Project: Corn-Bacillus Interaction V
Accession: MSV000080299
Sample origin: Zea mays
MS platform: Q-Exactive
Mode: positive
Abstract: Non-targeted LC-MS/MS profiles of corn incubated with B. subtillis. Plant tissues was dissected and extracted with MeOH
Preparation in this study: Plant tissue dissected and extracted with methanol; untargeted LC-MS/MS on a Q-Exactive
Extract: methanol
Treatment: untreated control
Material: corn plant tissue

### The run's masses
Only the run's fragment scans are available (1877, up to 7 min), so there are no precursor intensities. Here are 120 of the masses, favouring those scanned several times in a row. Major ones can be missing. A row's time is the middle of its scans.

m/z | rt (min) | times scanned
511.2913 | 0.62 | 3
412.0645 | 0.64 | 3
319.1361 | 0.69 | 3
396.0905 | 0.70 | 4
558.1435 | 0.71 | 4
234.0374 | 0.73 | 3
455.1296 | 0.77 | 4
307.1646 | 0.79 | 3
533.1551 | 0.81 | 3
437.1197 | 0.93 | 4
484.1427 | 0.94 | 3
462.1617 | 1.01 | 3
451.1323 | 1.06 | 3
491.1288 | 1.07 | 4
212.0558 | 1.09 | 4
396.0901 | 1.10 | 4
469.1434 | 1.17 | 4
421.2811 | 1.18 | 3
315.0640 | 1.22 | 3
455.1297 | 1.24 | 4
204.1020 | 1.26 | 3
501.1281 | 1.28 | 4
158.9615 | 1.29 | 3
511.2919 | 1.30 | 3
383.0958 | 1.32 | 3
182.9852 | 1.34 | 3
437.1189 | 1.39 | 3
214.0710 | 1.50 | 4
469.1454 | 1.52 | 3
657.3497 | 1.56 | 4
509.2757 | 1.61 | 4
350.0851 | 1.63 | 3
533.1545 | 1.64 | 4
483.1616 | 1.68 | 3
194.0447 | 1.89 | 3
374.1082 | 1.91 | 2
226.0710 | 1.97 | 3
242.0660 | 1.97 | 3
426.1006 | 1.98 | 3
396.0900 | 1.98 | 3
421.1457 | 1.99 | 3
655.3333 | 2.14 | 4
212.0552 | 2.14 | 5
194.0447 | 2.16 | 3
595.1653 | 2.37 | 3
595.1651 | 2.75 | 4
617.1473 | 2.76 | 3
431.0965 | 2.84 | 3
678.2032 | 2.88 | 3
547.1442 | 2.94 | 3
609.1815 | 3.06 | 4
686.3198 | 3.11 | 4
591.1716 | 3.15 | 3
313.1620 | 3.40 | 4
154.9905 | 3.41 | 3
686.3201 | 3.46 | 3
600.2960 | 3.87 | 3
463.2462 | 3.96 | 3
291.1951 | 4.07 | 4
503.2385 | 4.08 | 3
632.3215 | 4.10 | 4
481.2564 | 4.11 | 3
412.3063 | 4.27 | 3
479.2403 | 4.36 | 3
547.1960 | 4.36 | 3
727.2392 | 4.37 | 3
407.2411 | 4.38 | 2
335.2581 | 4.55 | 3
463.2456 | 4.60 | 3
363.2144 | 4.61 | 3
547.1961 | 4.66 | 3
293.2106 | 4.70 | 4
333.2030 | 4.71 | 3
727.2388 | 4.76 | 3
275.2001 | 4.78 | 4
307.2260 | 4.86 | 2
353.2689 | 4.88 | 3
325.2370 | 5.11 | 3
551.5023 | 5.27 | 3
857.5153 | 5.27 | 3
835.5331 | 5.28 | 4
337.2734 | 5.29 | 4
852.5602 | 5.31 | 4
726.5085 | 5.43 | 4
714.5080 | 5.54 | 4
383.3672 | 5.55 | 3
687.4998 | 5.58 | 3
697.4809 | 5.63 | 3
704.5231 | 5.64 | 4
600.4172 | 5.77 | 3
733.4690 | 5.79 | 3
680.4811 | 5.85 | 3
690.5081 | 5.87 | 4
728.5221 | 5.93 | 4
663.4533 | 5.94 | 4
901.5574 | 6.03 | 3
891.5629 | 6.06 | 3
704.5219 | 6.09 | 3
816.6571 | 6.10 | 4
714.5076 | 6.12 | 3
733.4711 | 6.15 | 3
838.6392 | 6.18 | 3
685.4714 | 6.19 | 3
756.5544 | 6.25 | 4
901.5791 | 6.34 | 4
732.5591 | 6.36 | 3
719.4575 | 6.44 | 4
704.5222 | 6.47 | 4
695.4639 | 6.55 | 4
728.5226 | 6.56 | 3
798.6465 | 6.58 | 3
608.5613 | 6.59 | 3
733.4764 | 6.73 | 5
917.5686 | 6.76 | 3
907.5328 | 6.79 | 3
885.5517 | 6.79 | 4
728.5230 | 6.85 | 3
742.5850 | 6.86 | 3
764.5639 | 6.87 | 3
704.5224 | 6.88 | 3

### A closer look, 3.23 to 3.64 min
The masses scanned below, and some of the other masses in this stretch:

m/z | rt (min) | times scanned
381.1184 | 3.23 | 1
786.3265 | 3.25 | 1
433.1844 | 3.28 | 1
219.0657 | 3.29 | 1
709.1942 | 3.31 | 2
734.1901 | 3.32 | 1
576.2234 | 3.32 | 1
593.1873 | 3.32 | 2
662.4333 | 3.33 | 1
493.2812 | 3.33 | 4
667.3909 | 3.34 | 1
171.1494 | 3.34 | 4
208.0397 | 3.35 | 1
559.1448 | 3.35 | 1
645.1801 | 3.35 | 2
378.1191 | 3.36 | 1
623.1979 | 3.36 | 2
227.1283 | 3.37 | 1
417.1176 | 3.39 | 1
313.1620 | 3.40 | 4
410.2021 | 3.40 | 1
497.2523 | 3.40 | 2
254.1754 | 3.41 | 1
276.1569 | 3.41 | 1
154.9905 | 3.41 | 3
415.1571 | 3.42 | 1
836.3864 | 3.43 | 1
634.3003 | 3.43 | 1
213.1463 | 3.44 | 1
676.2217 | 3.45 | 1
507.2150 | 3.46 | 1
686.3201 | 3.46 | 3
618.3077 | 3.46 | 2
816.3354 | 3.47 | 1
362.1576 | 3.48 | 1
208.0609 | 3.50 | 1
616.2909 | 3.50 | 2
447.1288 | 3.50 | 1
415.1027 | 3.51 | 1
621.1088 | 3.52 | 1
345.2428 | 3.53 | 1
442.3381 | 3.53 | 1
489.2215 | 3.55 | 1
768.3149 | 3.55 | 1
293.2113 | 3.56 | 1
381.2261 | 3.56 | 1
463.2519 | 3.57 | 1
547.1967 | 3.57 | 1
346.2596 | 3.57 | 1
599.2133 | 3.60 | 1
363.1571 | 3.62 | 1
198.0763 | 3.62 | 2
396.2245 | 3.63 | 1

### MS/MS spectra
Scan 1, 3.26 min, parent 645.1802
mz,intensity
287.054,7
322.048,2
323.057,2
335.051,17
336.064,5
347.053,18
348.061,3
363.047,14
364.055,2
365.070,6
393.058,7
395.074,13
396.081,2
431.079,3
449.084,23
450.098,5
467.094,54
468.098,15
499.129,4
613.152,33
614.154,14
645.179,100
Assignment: Assigned product ions: 613.152 C28H30NaO14+, 467.094 C22H20NaO10+. C29H34NaO15+; most likely C29H34O15 as [M+Na]+. No structure assigned. (p = 0.96)

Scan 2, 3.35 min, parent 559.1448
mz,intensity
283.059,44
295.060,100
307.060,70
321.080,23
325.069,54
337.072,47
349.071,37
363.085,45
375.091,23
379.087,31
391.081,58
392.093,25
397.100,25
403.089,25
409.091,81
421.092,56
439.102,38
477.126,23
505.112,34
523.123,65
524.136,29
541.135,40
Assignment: Tentative composition C27H27O13+. (p = 0.78).
Possible structures for C27H30O15 [M+H-2H2O]+ (probability):
Vicenin 2, O=c1cc(-c2ccc(O)cc2)oc2c(C3OC(CO)C(O)C(O)C3O)c(O)c(C3OC(CO)C(O)C(O)C3O)c(O)c12 (8%)
O=c1c(-c2ccc(O)cc2)coc2c(C3OC(CO)C(O)C(O)C3O)c(O)c(C3OC(CO)C(O)C(O)C3O)c(O)c12 (7%)
other (85%)

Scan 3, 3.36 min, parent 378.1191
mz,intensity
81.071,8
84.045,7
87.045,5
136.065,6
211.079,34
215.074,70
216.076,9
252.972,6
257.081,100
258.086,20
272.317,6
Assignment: Fragments with one fitting formula: 84.045 C4H6NO+, 81.071 C6H9+.

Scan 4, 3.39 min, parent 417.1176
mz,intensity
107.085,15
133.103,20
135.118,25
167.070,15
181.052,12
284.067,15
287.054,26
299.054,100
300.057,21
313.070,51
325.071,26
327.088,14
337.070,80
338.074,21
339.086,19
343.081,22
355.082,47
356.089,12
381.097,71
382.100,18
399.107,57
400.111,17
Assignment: Fragments: 399.107 C21H19O8+, 381.097 C21H17O7+, 355.082 C19H15O7+, 337.070 C19H13O6+, 313.070 C17H13O6+, 299.054 C16H11O6+. Tentatively CC1OC(c2c(O)cc(O)c3c(=O)cc(-c4ccc(O)c(O)c4)oc23)CC(O)C1O or a related isomer (C21H20O9, [M+H]+). (p = 0.50).
Possible structures for C21H20O9 [M+H]+ (probability):
CC1OC(c2c(O)cc(O)c3c(=O)cc(-c4ccc(O)c(O)c4)oc23)CC(O)C1O (13%)
CC1OC(c2c(O)cc3oc(-c4ccc(O)c(O)c4)cc(=O)c3c2O)CC(O)C1O (4%)
other (83%)

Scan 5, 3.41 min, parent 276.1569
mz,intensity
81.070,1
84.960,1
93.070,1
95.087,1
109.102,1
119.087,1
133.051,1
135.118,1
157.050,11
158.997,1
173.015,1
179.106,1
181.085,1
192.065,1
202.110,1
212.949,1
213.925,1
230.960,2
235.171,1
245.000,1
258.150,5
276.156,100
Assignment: C14H23NNaO3+; most likely C14H23NO3 as [M+Na]+. No structure assigned. Another ion of the same compound would help confirm this. (p = 0.89)

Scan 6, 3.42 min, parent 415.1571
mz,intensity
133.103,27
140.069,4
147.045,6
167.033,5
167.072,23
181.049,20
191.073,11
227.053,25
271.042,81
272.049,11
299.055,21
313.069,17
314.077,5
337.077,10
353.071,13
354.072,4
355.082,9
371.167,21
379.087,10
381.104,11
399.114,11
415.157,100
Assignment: C17H28NaO10+; most likely C17H28O10 as [M+Na]+. No structure assigned. This scan alone may not settle the call. (p = 0.88).
Possible structures for C17H28O10 [M+Na]+ (probability):
CCCCCCCC(=O)OC1OC(COC(=O)CC(=O)O)C(O)C(O)C1O (in silico) (15%)
other (85%)

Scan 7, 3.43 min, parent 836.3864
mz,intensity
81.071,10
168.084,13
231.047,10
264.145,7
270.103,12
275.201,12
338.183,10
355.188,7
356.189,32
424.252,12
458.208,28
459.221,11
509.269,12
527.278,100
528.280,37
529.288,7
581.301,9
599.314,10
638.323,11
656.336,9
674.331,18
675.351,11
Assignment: Precursor loses C6H10O5 to 674.331. Fragments with one fitting formula: 81.071 C6H9+.

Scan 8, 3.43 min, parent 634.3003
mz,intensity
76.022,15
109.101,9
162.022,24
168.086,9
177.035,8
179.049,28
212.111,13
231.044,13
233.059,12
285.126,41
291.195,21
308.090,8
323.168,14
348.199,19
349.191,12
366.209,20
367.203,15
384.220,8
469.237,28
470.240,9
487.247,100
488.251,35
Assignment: C28H48N3O11S+; most likely C28H47N3O11S as [M+H]+. No structure assigned. (p = 0.76).
Possible structures for C28H47N3O11S [M+H]+ (probability):
CCCCCC(O)C=CC1C(SCC(NC(=O)CCC(N)C(=O)O)C(=O)NCC(=O)O)CC(O)C1CC(O)CCC(=O)O (in silico) (15%)
other (85%)

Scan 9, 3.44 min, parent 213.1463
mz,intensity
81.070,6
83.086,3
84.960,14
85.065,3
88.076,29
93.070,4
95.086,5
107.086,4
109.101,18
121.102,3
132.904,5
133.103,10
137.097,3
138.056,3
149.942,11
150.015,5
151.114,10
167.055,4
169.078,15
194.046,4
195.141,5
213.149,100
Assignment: No confident match or formula.

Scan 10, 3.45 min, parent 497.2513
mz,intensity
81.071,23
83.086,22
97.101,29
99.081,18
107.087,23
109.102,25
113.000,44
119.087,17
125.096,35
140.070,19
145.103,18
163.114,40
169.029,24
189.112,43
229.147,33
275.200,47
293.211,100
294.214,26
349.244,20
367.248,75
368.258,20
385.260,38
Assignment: Fragments with one fitting formula: 125.096 C8H13O+, 97.101 C7H13+.

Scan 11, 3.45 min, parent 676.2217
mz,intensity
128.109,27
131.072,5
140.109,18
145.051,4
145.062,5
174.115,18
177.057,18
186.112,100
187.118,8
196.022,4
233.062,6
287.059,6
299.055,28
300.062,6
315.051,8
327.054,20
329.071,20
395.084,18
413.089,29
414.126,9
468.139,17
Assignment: Fragments: 413.089 C21H17O9+, 186.112 C9H16NO3+. Tentative composition C32H38NO15+. (p = 0.56)

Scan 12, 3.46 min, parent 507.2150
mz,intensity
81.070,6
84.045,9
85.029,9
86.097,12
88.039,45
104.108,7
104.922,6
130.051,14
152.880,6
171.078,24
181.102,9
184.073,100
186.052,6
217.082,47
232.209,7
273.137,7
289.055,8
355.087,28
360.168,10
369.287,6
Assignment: Fragments with one fitting formula: 104.108 C5H14NO+, 88.039 C3H6NO2+, 86.097 C5H12N+, 85.029 C4H5O2+, 84.045 C4H6NO+.

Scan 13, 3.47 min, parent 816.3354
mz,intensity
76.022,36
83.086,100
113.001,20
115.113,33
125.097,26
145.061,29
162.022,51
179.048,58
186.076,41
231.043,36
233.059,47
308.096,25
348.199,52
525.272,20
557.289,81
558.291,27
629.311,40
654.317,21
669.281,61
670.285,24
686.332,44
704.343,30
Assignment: Fragments with one fitting formula: 145.061 C5H9N2O3+, 83.086 C6H11+.

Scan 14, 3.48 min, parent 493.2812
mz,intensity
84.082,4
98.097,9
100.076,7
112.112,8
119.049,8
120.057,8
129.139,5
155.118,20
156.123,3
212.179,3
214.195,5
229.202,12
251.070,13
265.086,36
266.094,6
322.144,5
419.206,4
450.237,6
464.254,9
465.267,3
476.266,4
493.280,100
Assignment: Tentatively O=C1C2c3cc(ccc3OC2c2ccc(O)cc2)C2CC(O)=NCCCN1CCCCNCCCN2 or a related isomer (C28H36N4O4, [M+H]+). (p = 0.51). Likely class: 2-arylbenzofuran flavonoids.
Possible structures for C28H36N4O4 [M+H]+ (probability):
O=C1C2c3cc(ccc3OC2c2ccc(O)cc2)C2CC(O)=NCCCN1CCCCNCCCN2 (35%)
O=C1CC2NCCCNCCCCN(CCCN1)C(=O)C=Cc1ccc(O)c(c1)Oc1ccc2cc1 (12%)
O=C1CC2NCCCNCCCCN(CCCN1)C(=O)C1c3c(cccc32)OC1c1ccc(O)cc1 (11%)
O=C1CC2NCCCCNCCCN(CCCN1)C(=O)C1c3cc2ccc3OC1c1ccc(O)cc1 (6%)
other (36%)

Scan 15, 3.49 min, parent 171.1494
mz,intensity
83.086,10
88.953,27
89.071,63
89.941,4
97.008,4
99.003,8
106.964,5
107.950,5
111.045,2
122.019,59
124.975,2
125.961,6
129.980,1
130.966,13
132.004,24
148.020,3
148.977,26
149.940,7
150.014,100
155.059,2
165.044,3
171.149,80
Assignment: Tentative composition C9H19N2O+. This spectrum alone may not be enough to confirm it. Some main peaks are unassigned, so the spectrum may be mixed.

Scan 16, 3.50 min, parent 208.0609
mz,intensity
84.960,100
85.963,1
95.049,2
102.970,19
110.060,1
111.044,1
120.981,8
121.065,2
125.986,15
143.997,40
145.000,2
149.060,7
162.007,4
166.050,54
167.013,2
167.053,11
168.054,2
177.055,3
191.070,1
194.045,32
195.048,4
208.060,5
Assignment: Reads as calcium adduct ion (CaC4H14N3O4+). (p = 0.65)

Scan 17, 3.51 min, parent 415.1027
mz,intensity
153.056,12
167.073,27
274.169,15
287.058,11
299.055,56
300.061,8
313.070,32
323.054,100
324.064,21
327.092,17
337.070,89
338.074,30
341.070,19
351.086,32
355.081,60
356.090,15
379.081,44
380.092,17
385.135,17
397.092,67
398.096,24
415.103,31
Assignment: C21H19O9+; most likely C21H18O9 as [M+H]+. No structure assigned. (p = 0.74)

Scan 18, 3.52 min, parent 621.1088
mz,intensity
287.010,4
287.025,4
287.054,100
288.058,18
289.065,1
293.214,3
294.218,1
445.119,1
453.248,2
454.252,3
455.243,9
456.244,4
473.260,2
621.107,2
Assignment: C27H25O17+; most likely C27H25O17 as [M]+. No structure assigned. (p = 0.80).
Possible structures for C27H25O17 [M]+ (probability):
Cyanidin 3-(3'',6''-dimalonylglucoside), O=C(O)CC(=O)OCC1OC(Oc2cc3c(O)cc(O)cc3[o+]c2-c2ccc(O)c(O)c2)C(O)C(OC(=O)CC(=O)O)C1O (9%)
O=C(O)CC(=O)OC1OC(CO)C(Oc2cc3c(O)cc(O)cc3[o+]c2-c2ccc(O)c(O)c2)C(O)C1OC(=O)CC(=O)O (7%)
other (84%)

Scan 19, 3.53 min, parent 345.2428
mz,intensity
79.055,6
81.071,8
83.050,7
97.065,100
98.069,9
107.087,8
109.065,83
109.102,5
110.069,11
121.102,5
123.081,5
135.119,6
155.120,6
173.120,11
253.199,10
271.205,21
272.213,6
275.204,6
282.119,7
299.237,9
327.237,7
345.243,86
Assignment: Tentatively 3-oxo-23,24-bisnor-4-cholenoate, CC(C(=O)O)C1CCC2C3CCC4=CC(=O)CCC4(C)C3CCC12C (C22H32O3, [M+H]+). (p = 0.55).
Possible structures for C22H32O3 [M+H]+ (probability):
3-oxo-23,24-bisnor-4-cholenoate, CC(C(=O)O)C1CCC2C3CCC4=CC(=O)CCC4(C)C3CCC12C (55%)
CC(O)(C=O)C1CCC2C3CCC4=CC(=O)CCC4(C)C3CCC21C (6%)
Testosterone propionate, CCC(=O)OC1CCC2C3CC=C4CC(=O)CCC4(C)C3CCC12C (4%)
other (35%)

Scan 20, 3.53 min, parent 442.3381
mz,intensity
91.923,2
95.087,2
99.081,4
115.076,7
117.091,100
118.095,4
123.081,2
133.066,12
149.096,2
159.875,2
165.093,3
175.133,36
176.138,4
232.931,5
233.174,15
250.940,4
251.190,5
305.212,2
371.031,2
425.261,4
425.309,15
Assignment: Tentatively PPG (7), CC(O)COC(C)COC(C)COC(C)COC(C)COC(C)COC(C)CO or a related isomer (C21H44O8, [M+NH4]+). Another ion of the same compound would help confirm this. (p = 0.54)

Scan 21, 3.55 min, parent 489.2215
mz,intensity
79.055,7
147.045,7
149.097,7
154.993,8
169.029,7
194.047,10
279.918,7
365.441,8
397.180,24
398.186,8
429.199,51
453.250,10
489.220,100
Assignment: Precursor loses C2H4O2 to 429.199. Fragments with one fitting formula: 149.097 C10H13O+.

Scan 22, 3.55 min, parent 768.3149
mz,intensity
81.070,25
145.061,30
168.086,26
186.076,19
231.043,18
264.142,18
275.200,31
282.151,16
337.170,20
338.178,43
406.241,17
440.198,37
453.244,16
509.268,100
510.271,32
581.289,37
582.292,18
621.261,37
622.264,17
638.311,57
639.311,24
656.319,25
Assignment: Fragments with one fitting formula: 145.061 C5H9N2O3+, 81.070 C6H9+.

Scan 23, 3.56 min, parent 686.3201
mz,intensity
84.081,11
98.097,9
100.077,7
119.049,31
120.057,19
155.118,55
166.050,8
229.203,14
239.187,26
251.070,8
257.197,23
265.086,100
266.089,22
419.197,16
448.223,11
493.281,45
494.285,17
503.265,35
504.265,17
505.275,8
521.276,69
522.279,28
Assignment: Fragments with one fitting formula: 155.118 C8H15N2O+, 98.097 C6H12N+, 84.081 C5H10N+.

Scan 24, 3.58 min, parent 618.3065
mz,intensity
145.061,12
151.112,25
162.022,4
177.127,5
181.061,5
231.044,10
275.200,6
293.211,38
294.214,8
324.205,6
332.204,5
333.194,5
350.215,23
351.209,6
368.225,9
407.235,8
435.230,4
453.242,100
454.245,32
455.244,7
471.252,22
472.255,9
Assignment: Fragment formulas: 350.215 C20H32NO2S+, 293.211 C18H29O3+, 151.112 C10H15O+. Tentative composition C28H48N3O10S+. (p = 0.67).
Possible structures for C28H47N3O10S [M+H]+ (probability):
CCCCCC(O)C(C=CC(=O)CCCCCCCC(=O)O)SCC(NC(=O)CCC(N)C(=O)O)C(=O)NCC(=O)O (in silico) (13%)
other (87%)

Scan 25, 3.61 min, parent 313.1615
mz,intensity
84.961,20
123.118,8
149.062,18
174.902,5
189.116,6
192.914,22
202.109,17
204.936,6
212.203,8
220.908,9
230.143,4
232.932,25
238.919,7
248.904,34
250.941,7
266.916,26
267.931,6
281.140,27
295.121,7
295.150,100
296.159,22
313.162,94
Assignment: Tentative composition C14H26NaO6+. This scan alone may not settle the call.

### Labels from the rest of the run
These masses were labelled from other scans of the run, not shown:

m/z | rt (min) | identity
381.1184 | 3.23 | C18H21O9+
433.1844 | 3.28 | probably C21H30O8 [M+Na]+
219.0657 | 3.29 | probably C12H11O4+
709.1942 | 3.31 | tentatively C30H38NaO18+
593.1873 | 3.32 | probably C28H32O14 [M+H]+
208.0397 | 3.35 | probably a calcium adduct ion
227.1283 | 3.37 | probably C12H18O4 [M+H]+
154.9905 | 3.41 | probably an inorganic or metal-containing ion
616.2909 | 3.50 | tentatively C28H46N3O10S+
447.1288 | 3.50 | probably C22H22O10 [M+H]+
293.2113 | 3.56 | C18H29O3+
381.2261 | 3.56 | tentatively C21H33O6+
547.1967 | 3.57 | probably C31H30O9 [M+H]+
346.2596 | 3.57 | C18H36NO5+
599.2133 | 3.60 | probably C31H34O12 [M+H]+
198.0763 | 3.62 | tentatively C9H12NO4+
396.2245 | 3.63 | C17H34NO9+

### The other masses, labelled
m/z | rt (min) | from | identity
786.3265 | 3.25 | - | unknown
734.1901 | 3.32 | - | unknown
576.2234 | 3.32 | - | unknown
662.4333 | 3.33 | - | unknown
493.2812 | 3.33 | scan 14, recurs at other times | tentatively O=C1C2c3cc(ccc3OC2c2ccc(O)cc2)C2CC(O)=NCCCN1CCCCNCCCN2 or an isomer, C28H36N4O4 [M+H]+ (perhaps background, or a peak's tail)
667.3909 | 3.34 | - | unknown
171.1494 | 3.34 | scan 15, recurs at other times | tentatively C9H19N2O+ (the spectrum may be mixed) (perhaps background, or a peak's tail)
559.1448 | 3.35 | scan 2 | tentatively C27H27O13+
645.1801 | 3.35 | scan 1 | probably C29H34O15 [M+Na]+
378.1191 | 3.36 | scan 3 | unknown
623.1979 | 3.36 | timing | probably [M+H]+ of the molecule that gives 645.1801 (C29H34O15)
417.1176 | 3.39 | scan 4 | tentatively CC1OC(c2c(O)cc(O)c3c(=O)cc(-c4ccc(O)c(O)c4)oc23)CC(O)C1O or an isomer, C21H20O9 [M+H]+
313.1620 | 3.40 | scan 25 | tentatively C14H26NaO6+
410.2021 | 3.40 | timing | probably [M+NH4]+ of the molecule that gives 415.1571 (C17H28O10)
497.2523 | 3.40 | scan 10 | unknown
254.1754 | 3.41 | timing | probably [M+H]+ of the molecule that gives 276.1569 (C14H23NO3)
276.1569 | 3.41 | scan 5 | probably C14H23NO3 [M+Na]+
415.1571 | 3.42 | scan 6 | probably C17H28O10 [M+Na]+
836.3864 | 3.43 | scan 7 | unknown
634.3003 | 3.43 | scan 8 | probably C28H47N3O11S [M+H]+
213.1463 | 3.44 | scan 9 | unknown
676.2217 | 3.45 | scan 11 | tentatively C32H38NO15+
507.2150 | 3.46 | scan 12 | unknown
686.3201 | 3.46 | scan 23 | unknown
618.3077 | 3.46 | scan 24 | tentatively C28H48N3O10S+
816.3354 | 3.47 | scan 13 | unknown
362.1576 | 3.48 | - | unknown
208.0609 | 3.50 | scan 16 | probably a calcium adduct ion
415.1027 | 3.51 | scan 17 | probably C21H18O9 [M+H]+
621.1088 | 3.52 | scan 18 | probably C27H25O17 [M]+
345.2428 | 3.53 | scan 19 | tentatively 3-oxo-23,24-bisnor-4-cholenoate, C22H32O3 [M+H]+
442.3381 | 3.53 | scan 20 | tentatively PPG (7) or an isomer, C21H44O8 [M+NH4]+, usually a lab contaminant
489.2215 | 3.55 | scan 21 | unknown
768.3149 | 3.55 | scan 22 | unknown
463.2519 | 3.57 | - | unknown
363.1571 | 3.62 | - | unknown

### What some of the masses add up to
- At 3.35 min, 2 masses probably come from one molecule, C29H34O15: 645.1801 [M+Na]+ and 623.1979 [M+H]+.
- At 3.41 min, 2 masses probably come from one molecule, C14H23NO3: 276.1569 [M+Na]+ and 254.1754 [M+H]+.
- At 3.42 min, 2 masses probably come from one molecule, C17H28O10: 415.1571 [M+Na]+ and 410.2021 [M+NH4]+.